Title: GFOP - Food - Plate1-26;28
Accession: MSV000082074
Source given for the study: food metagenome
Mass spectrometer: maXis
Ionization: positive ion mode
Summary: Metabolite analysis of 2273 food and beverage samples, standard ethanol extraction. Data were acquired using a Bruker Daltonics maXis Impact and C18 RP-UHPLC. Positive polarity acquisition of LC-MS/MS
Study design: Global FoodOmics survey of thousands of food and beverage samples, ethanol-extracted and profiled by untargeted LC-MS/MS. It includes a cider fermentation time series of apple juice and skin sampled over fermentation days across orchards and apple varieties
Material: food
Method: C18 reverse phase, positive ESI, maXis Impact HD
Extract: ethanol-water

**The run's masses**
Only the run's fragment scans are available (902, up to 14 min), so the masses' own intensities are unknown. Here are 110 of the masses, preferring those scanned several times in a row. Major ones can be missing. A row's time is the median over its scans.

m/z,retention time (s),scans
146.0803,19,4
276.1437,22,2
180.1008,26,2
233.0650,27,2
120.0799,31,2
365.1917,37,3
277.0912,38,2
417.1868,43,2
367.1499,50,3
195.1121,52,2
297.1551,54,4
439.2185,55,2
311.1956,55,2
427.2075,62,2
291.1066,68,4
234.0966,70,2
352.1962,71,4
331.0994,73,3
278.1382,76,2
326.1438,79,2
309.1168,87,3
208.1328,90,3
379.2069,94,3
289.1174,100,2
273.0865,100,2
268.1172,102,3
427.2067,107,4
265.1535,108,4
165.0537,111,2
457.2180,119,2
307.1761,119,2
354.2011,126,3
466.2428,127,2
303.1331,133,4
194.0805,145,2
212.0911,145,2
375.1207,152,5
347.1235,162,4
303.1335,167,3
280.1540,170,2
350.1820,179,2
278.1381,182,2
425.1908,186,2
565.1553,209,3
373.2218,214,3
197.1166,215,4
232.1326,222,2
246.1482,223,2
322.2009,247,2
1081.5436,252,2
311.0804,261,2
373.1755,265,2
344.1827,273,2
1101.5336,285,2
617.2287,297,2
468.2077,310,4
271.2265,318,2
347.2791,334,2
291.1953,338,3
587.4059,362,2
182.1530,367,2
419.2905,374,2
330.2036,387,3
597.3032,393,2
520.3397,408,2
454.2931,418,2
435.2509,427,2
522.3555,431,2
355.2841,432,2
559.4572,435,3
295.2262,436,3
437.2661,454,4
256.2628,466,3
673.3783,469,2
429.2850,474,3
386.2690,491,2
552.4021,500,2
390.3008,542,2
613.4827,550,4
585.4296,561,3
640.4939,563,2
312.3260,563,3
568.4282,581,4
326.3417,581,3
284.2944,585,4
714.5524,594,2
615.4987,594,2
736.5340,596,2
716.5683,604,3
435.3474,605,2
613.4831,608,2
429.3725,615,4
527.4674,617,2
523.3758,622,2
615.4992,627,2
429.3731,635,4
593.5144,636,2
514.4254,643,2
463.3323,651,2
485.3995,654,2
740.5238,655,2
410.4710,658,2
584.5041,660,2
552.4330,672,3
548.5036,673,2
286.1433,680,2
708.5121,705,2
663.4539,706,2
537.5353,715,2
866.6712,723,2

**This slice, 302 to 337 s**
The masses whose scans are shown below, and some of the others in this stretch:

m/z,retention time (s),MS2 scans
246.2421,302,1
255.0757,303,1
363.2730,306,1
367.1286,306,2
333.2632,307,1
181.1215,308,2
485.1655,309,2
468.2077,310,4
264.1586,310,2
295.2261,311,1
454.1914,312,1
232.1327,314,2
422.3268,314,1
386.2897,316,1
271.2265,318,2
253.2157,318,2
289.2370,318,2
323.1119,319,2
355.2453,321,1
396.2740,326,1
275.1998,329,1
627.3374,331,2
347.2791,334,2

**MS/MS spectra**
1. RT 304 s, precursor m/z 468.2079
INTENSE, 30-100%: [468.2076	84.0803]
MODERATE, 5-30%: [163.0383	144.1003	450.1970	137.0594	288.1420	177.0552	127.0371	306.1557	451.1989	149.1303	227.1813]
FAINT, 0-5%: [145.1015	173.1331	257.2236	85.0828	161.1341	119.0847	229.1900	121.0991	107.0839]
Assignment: Best ion formula, uncertain: C19H34NO12+. (p = 0.55).
Assigned peaks:
m/z 84.0803 C5H10N+
m/z 119.0847 C9H11+
m/z 137.0594 C8H9O2+
m/z 144.1003 C7H14NO2+
m/z 163.0383 C9H7O3+
m/z 288.1420 C13H22NO6+
m/z 468.2076 precursor

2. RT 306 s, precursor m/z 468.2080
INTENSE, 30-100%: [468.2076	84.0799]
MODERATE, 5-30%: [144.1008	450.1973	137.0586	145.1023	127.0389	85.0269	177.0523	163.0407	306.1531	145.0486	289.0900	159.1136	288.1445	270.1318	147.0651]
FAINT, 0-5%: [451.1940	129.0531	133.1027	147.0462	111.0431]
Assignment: Mass differences fit C6H10O5 to 306.1531, C6H12O6 to 288.1445, C12H20O10 to 144.1008. Low-mass fragments fit 127.0389 C6H7O3+, 84.0799 C5H10N+. Often a marker: 84.0799 (lysine or pipecolate immonium); isomers are possible.

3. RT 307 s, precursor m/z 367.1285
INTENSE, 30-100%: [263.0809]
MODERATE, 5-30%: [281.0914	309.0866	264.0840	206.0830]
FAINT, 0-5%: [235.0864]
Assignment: Ion C20H19N2O5+, likely [M+H]+ of C20H18N2O5; structure open. (p = 0.80). Class: Harmala alkaloids.
Assigned peaks:
m/z 263.0809 C16H11N2O2+
m/z 281.0914 C16H13N2O3+
m/z 309.0866 C17H13N2O4+

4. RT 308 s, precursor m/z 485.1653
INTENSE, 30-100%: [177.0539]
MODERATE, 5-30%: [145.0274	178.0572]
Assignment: Composition C22H29O12+; not identified further. (p = 0.99).
Assigned peaks:
m/z 145.0274 C9H5O2+
m/z 177.0539 C10H9O3+

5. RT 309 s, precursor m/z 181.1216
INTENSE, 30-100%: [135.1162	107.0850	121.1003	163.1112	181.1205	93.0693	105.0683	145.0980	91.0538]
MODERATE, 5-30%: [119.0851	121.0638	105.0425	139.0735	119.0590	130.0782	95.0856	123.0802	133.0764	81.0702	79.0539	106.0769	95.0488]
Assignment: [M+H]+ of C11H16O2, probably Dihydroactinidiolide, CC1(C)CCCC2(C)OC(=O)C=C12. (p = 0.80). Class: Benzofurans.
Assigned peaks:
m/z 79.0539 C6H7+
m/z 81.0702 C6H9+
m/z 91.0538 C7H7+
m/z 93.0693 C7H9+
m/z 95.0488 C6H7O+
m/z 95.0856 C7H11+
m/z 105.0683 C8H9+
m/z 107.0850 C8H11+
m/z 119.0851 C9H11+
m/z 121.0638 C8H9O+
m/z 121.1003 C9H13+
m/z 123.0802 C8H11O+
m/z 135.1162 C10H15+
m/z 163.1112 C11H15O+
m/z 181.1205 precursor
Structure candidates for C11H16O2 [M+H]+, most likely first:
Dihydroactinidiolide, CC1(C)CCCC2(C)OC(=O)C=C12: 80%
other: 20%

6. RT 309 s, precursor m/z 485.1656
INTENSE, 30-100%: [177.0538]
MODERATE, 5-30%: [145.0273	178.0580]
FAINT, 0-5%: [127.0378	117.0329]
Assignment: Composition C22H29O12+; not identified further. (p = 0.99).
Assigned peaks:
m/z 117.0329 C8H5O+
m/z 127.0378 C6H7O3+
m/z 145.0273 C9H5O2+
m/z 177.0538 C10H9O3+

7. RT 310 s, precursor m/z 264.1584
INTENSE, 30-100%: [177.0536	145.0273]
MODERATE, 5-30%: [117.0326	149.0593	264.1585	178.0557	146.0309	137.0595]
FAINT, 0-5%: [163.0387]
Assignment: Composition C15H22NO3+; not identified further. (p = 1.00). Class: Cinnamic acids and derivatives.
Assigned peaks:
m/z 117.0326 C8H5O+
m/z 137.0595 C8H9O2+
m/z 145.0273 C9H5O2+
m/z 149.0593 C9H9O2+
m/z 163.0387 C9H7O3+
m/z 177.0536 C10H9O3+
m/z 264.1585 precursor

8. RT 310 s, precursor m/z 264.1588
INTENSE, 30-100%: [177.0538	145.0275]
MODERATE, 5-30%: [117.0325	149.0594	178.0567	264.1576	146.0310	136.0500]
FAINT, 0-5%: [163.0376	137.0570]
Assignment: Composition C15H22NO3+; not identified further. (p = 1.00).
Assigned peaks:
m/z 117.0325 C8H5O+
m/z 145.0275 C9H5O2+
m/z 149.0594 C9H9O2+
m/z 163.0376 C9H7O3+
m/z 177.0538 C10H9O3+
m/z 264.1576 precursor

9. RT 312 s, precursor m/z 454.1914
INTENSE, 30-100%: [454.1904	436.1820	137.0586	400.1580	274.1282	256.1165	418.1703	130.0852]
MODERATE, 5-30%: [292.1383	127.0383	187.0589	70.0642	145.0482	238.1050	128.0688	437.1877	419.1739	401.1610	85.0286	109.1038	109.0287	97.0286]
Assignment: Composition C18H32NO12+; not identified further. (p = 0.92).
Assigned peaks:
m/z 70.0642 C4H8N+
m/z 85.0286 C4H5O2+
m/z 97.0286 C5H5O2+
m/z 109.0287 C6H5O2+
m/z 127.0383 C6H7O3+
m/z 130.0852 C6H12NO2+
m/z 137.0586 C8H9O2+
m/z 145.0482 C6H9O4+
m/z 187.0589 C8H11O5+
m/z 256.1165 C12H18NO5+
m/z 274.1282 C12H20NO6+
m/z 292.1383 C12H22NO7+
m/z 400.1580 C18H26NO9+
m/z 418.1703 C18H28NO10+
m/z 454.1904 precursor

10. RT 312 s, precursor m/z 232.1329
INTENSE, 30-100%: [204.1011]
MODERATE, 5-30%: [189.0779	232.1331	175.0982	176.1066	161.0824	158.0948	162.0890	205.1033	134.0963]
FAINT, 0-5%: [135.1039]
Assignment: Ion C14H18NO2+, likely [M+H]+ of C14H17NO2; structure open. (p = 0.71).
Assigned peaks:
m/z 134.0963 C9H12N+
m/z 158.0948 C11H12N+
m/z 175.0982 C11H13NO+•
m/z 176.1066 C11H14NO+
m/z 189.0779 C11H11NO2+•
m/z 204.1011 C12H14NO2+
m/z 232.1331 precursor
Structure candidates for C14H17NO2 [M+H]+, most likely first:
6-ethoxy-2,2,4-trimethylquinolin-8-one, CCOC1=CC(=O)C2=NC(C)(C)C=C(C)C2=C1: 17%
other: 83%

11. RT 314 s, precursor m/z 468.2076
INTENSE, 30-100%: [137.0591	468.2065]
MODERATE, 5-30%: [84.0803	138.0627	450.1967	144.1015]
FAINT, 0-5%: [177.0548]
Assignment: Low-mass fragments fit 144.1015 C7H14NO2+, 84.0803 C5H10N+.

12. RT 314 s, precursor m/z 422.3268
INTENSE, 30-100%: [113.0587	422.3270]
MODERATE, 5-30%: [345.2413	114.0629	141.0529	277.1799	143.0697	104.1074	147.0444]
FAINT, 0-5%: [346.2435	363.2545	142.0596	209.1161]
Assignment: Low-mass fragments fit 143.0697 C7H11O3+. Formula candidates: C25H44NO4+ 0.44.

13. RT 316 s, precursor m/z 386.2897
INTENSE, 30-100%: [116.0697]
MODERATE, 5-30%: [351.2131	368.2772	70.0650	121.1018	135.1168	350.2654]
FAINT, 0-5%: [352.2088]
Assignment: Composition C21H40NO5+; not identified further. (p = 0.99).
Assigned peaks:
m/z 70.0650 C4H8N+
m/z 116.0697 C5H10NO2+
m/z 135.1168 C10H15+
m/z 368.2772 C21H38NO4+

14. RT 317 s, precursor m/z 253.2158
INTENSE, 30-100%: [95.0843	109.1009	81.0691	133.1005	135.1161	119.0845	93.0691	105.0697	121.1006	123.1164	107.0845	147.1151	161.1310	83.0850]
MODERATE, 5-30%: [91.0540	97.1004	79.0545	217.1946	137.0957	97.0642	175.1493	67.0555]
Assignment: Composition C16H29O2+; not identified further. (p = 1.00). Class: Fatty Acyls.
Assigned peaks:
m/z 79.0545 C6H7+
m/z 81.0691 C6H9+
m/z 83.0850 C6H11+
m/z 91.0540 C7H7+
m/z 93.0691 C7H9+
m/z 95.0843 C7H11+
m/z 97.0642 C6H9O+
m/z 97.1004 C7H13+
m/z 105.0697 C8H9+
m/z 107.0845 C8H11+
m/z 109.1009 C8H13+
m/z 119.0845 C9H11+
m/z 121.1006 C9H13+
m/z 123.1164 C9H15+
m/z 133.1005 C10H13+
m/z 135.1161 C10H15+
m/z 137.0957 C9H13O+
m/z 217.1946 C16H25+

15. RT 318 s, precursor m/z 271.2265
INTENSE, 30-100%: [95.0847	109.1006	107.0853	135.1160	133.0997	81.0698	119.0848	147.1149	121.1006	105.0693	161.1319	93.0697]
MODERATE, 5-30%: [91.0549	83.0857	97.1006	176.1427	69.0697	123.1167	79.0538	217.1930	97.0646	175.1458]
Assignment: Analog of FA 18:2;O; mass difference -26.0157, -C2H2. Likely C16H30O3, observed as [M+H]+. The link is tentative.
Assigned peaks:
m/z 69.0697 C5H9+
m/z 79.0538 C6H7+
m/z 81.0698 C6H9+
m/z 83.0857 C6H11+
m/z 93.0697 C7H9+
m/z 95.0847 C7H11+
m/z 97.0646 C6H9O+
m/z 97.1006 C7H13+
m/z 105.0693 C8H9+
m/z 107.0853 C8H11+
m/z 109.1006 C8H13+
m/z 119.0848 C9H11+
m/z 121.1006 C9H13+
m/z 123.1167 C9H15+
m/z 133.0997 C10H13+
m/z 135.1160 C10H15+
m/z 217.1930 C16H25+

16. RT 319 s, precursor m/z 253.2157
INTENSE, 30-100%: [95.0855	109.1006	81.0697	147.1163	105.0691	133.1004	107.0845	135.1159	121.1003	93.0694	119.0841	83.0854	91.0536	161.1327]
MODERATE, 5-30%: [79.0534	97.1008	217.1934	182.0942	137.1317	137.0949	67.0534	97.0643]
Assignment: Comes out with scan 15, and the two masses fit one molecule, C16H30O3, as [M+H]+ there and [M+H-H2O]+ here. That would make the ion C16H29O2+.
Assigned peaks:
m/z 67.0534 C5H7+
m/z 79.0534 C6H7+
m/z 81.0697 C6H9+
m/z 83.0854 C6H11+
m/z 91.0536 C7H7+
m/z 93.0694 C7H9+
m/z 95.0855 C7H11+
m/z 97.0643 C6H9O+
m/z 97.1008 C7H13+
m/z 105.0691 C8H9+
m/z 107.0845 C8H11+
m/z 109.1006 C8H13+
m/z 119.0841 C9H11+
m/z 121.1003 C9H13+
m/z 133.1004 C10H13+
m/z 135.1159 C10H15+
m/z 137.0949 C9H13O+
m/z 137.1317 C10H17+
m/z 217.1934 C16H25+

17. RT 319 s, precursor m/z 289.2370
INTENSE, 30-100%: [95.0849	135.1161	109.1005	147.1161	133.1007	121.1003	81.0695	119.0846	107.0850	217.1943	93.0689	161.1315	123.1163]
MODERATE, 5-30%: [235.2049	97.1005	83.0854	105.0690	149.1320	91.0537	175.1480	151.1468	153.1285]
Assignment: Ion C16H33O4+, likely [M+H]+ of C16H32O4; structure open. (p = 1.00).
Assigned peaks:
m/z 81.0695 C6H9+
m/z 83.0854 C6H11+
m/z 91.0537 C7H7+
m/z 93.0689 C7H9+
m/z 95.0849 C7H11+
m/z 97.1005 C7H13+
m/z 105.0690 C8H9+
m/z 107.0850 C8H11+
m/z 109.1005 C8H13+
m/z 119.0846 C9H11+
m/z 121.1003 C9H13+
m/z 123.1163 C9H15+
m/z 133.1007 C10H13+
m/z 135.1161 C10H15+
m/z 147.1161 C11H15+
m/z 149.1320 C11H17+
m/z 151.1468 C11H19+
m/z 175.1480 C13H19+
m/z 217.1943 C16H25+
m/z 235.2049 C16H27O+
Structure candidates for C16H32O4 [M+H]+, most likely first:
9,16-dihydroxy-palmitic acid, O=C(O)CCCCCCCC(O)CCCCCCCO: 6%
10,16-dihydroxyhexadecanoic acid, O=C(O)CCCCCCCCC(O)CCCCCCO: 5%
8,16-dihydroxyhexadecanoic acid, O=C(O)CCCCCCC(O)CCCCCCCCO: 4%
other: 85%

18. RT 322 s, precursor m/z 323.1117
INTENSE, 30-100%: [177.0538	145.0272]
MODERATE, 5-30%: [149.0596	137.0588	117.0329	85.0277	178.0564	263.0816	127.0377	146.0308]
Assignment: [M+H-H2O]+ of C16H20O8; a weak lead is COc1cc(C=CC(=O)OC2C(C)OC(O)C(O)C2O)ccc1O or something close to it. (p = 0.52). Class: Cinnamic acids and derivatives.
Assigned peaks:
m/z 85.0277 C4H5O2+
m/z 117.0329 C8H5O+
m/z 127.0377 C6H7O3+
m/z 137.0588 C8H9O2+
m/z 145.0272 C9H5O2+
m/z 149.0596 C9H9O2+
m/z 177.0538 C10H9O3+
Structure candidates for C16H20O8 [M+H-H2O]+, most likely first:
COc1cc(C=CC(=O)OC2C(C)OC(O)C(O)C2O)ccc1O: 23%
COc1cc(C=CC(=O)OC2C(O)C(C)OC(O)C2O)ccc1O: 6%
COc1cc(C=CC(=O)OC2C(O)OC(C)C(O)C2O)ccc1O: 6%
other: 65%

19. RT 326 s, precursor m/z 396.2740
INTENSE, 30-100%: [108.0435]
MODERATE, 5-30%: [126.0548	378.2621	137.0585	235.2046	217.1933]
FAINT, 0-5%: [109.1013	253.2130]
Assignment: Best ion formula, uncertain: C22H38NO5+. (p = 0.81).
Assigned peaks:
m/z 108.0435 C6H6NO+
m/z 109.1013 C8H13+
m/z 126.0548 C6H8NO2+
m/z 137.0585 C8H9O2+
m/z 217.1933 C16H25+
m/z 235.2046 C16H27O+
m/z 378.2621 C22H36NO4+

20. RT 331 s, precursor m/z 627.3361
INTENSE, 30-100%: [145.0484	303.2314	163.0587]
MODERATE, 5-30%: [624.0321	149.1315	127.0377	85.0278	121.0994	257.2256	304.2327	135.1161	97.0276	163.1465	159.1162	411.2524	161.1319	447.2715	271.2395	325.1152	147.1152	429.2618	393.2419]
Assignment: Ion C32H51O12+, likely [M+H]+ of C32H50O12; structure open. (p = 0.77).
Assigned peaks:
m/z 85.0278 C4H5O2+
m/z 97.0276 C5H5O2+
m/z 127.0377 C6H7O3+
m/z 135.1161 C10H15+
m/z 145.0484 C6H9O4+
m/z 147.1152 C11H15+
m/z 149.1315 C11H17+
m/z 159.1162 C12H15+
m/z 161.1319 C12H17+
m/z 163.0587 C6H11O5+
m/z 163.1465 C12H19+
m/z 257.2256 C19H29+
m/z 271.2395 C20H31+
m/z 303.2314 C20H31O2+
m/z 429.2618 C26H37O5+
m/z 447.2715 C26H39O6+
Structure candidates for C32H50O12 [M+H]+, most likely first:
C=C1CC23CCC4C(C)(C(=O)OC5OC(COC6OC(CO)C(O)C(O)C6O)C(O)C(O)C5O)CCCC4(C)C2CCC1C3 (in silico): 9%
CC(C)c1cc2c(cc1OC1OC(CO)C(O)C(O)C1OC1OC(CO)C(O)C(O)C1O)C1(C)CCC(O)C(C)(C)C1CC2: 4%
other: 87%

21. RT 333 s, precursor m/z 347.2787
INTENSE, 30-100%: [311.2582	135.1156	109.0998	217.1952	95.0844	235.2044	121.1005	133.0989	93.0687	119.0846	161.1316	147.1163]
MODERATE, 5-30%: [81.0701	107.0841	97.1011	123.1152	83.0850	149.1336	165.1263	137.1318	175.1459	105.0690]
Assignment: Ion C19H39O5+, likely [M+H]+ of C19H38O5; structure open. (p = 0.98). Class: Fatty Acyls.
Assigned peaks:
m/z 81.0701 C6H9+
m/z 83.0850 C6H11+
m/z 93.0687 C7H9+
m/z 95.0844 C7H11+
m/z 97.1011 C7H13+
m/z 105.0690 C8H9+
m/z 107.0841 C8H11+
m/z 109.0998 C8H13+
m/z 119.0846 C9H11+
m/z 121.1005 C9H13+
m/z 123.1152 C9H15+
m/z 135.1156 C10H15+
m/z 137.1318 C10H17+
m/z 147.1163 C11H15+
m/z 161.1316 C12H17+
m/z 165.1263 C11H17O+
m/z 235.2044 C16H27O+

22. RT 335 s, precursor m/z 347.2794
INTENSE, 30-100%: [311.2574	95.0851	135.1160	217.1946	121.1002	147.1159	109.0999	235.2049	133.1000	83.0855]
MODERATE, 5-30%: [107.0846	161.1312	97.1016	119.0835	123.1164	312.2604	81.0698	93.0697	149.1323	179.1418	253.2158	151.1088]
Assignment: Ion C19H39O5+, likely [M+H]+ of C19H38O5; structure open. (p = 0.98).
Assigned peaks:
m/z 81.0698 C6H9+
m/z 83.0855 C6H11+
m/z 93.0697 C7H9+
m/z 95.0851 C7H11+
m/z 97.1016 C7H13+
m/z 107.0846 C8H11+
m/z 109.0999 C8H13+
m/z 121.1002 C9H13+
m/z 123.1164 C9H15+
m/z 133.1000 C10H13+
m/z 135.1160 C10H15+
m/z 147.1159 C11H15+
m/z 149.1323 C11H17+
m/z 161.1312 C12H17+
m/z 179.1418 C12H19O+
m/z 217.1946 C16H25+
m/z 235.2049 C16H27O+
m/z 253.2158 C16H29O2+
m/z 311.2574 C19H35O3+

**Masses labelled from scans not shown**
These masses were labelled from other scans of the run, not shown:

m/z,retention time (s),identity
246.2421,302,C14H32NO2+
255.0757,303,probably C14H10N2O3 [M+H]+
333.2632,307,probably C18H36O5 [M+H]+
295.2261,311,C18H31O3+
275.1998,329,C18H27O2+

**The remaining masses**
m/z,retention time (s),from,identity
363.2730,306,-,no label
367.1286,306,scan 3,probably C20H18N2O5 [M+H]+
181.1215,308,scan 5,"likely Dihydroactinidiolide, C11H16O2 [M+H]+"
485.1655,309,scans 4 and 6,C22H29O12+
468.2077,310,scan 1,tentatively C19H34NO12+
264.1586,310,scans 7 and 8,C15H22NO3+
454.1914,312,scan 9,C18H32NO12+
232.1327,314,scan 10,probably C14H17NO2 [M+H]+
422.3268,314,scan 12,no label
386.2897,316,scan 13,C21H40NO5+
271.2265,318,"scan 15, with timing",probably [M+H-H2O]+ of the molecule that gives 289.2370 (C16H32O4)
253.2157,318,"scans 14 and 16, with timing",probably [M+H-2H2O]+ of the molecule that gives 289.2370 (C16H32O4)
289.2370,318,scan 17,probably C16H32O4 [M+H]+
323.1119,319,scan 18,"tentatively COc1cc(C=CC(=O)OC2C(C)OC(O)C(O)C2O)ccc1O or an isomer, C16H20O8 [M+H-H2O]+"
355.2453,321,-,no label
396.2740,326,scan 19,tentatively C22H38NO5+
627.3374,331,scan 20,probably C32H50O12 [M+H]+
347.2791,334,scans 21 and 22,probably C19H38O5 [M+H]+

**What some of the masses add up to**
- At 318 s, 3 masses probably come from one molecule, C16H32O4: 289.2370 [M+H]+, 271.2265 [M+H-H2O]+ and 253.2157 [M+H-2H2O]+.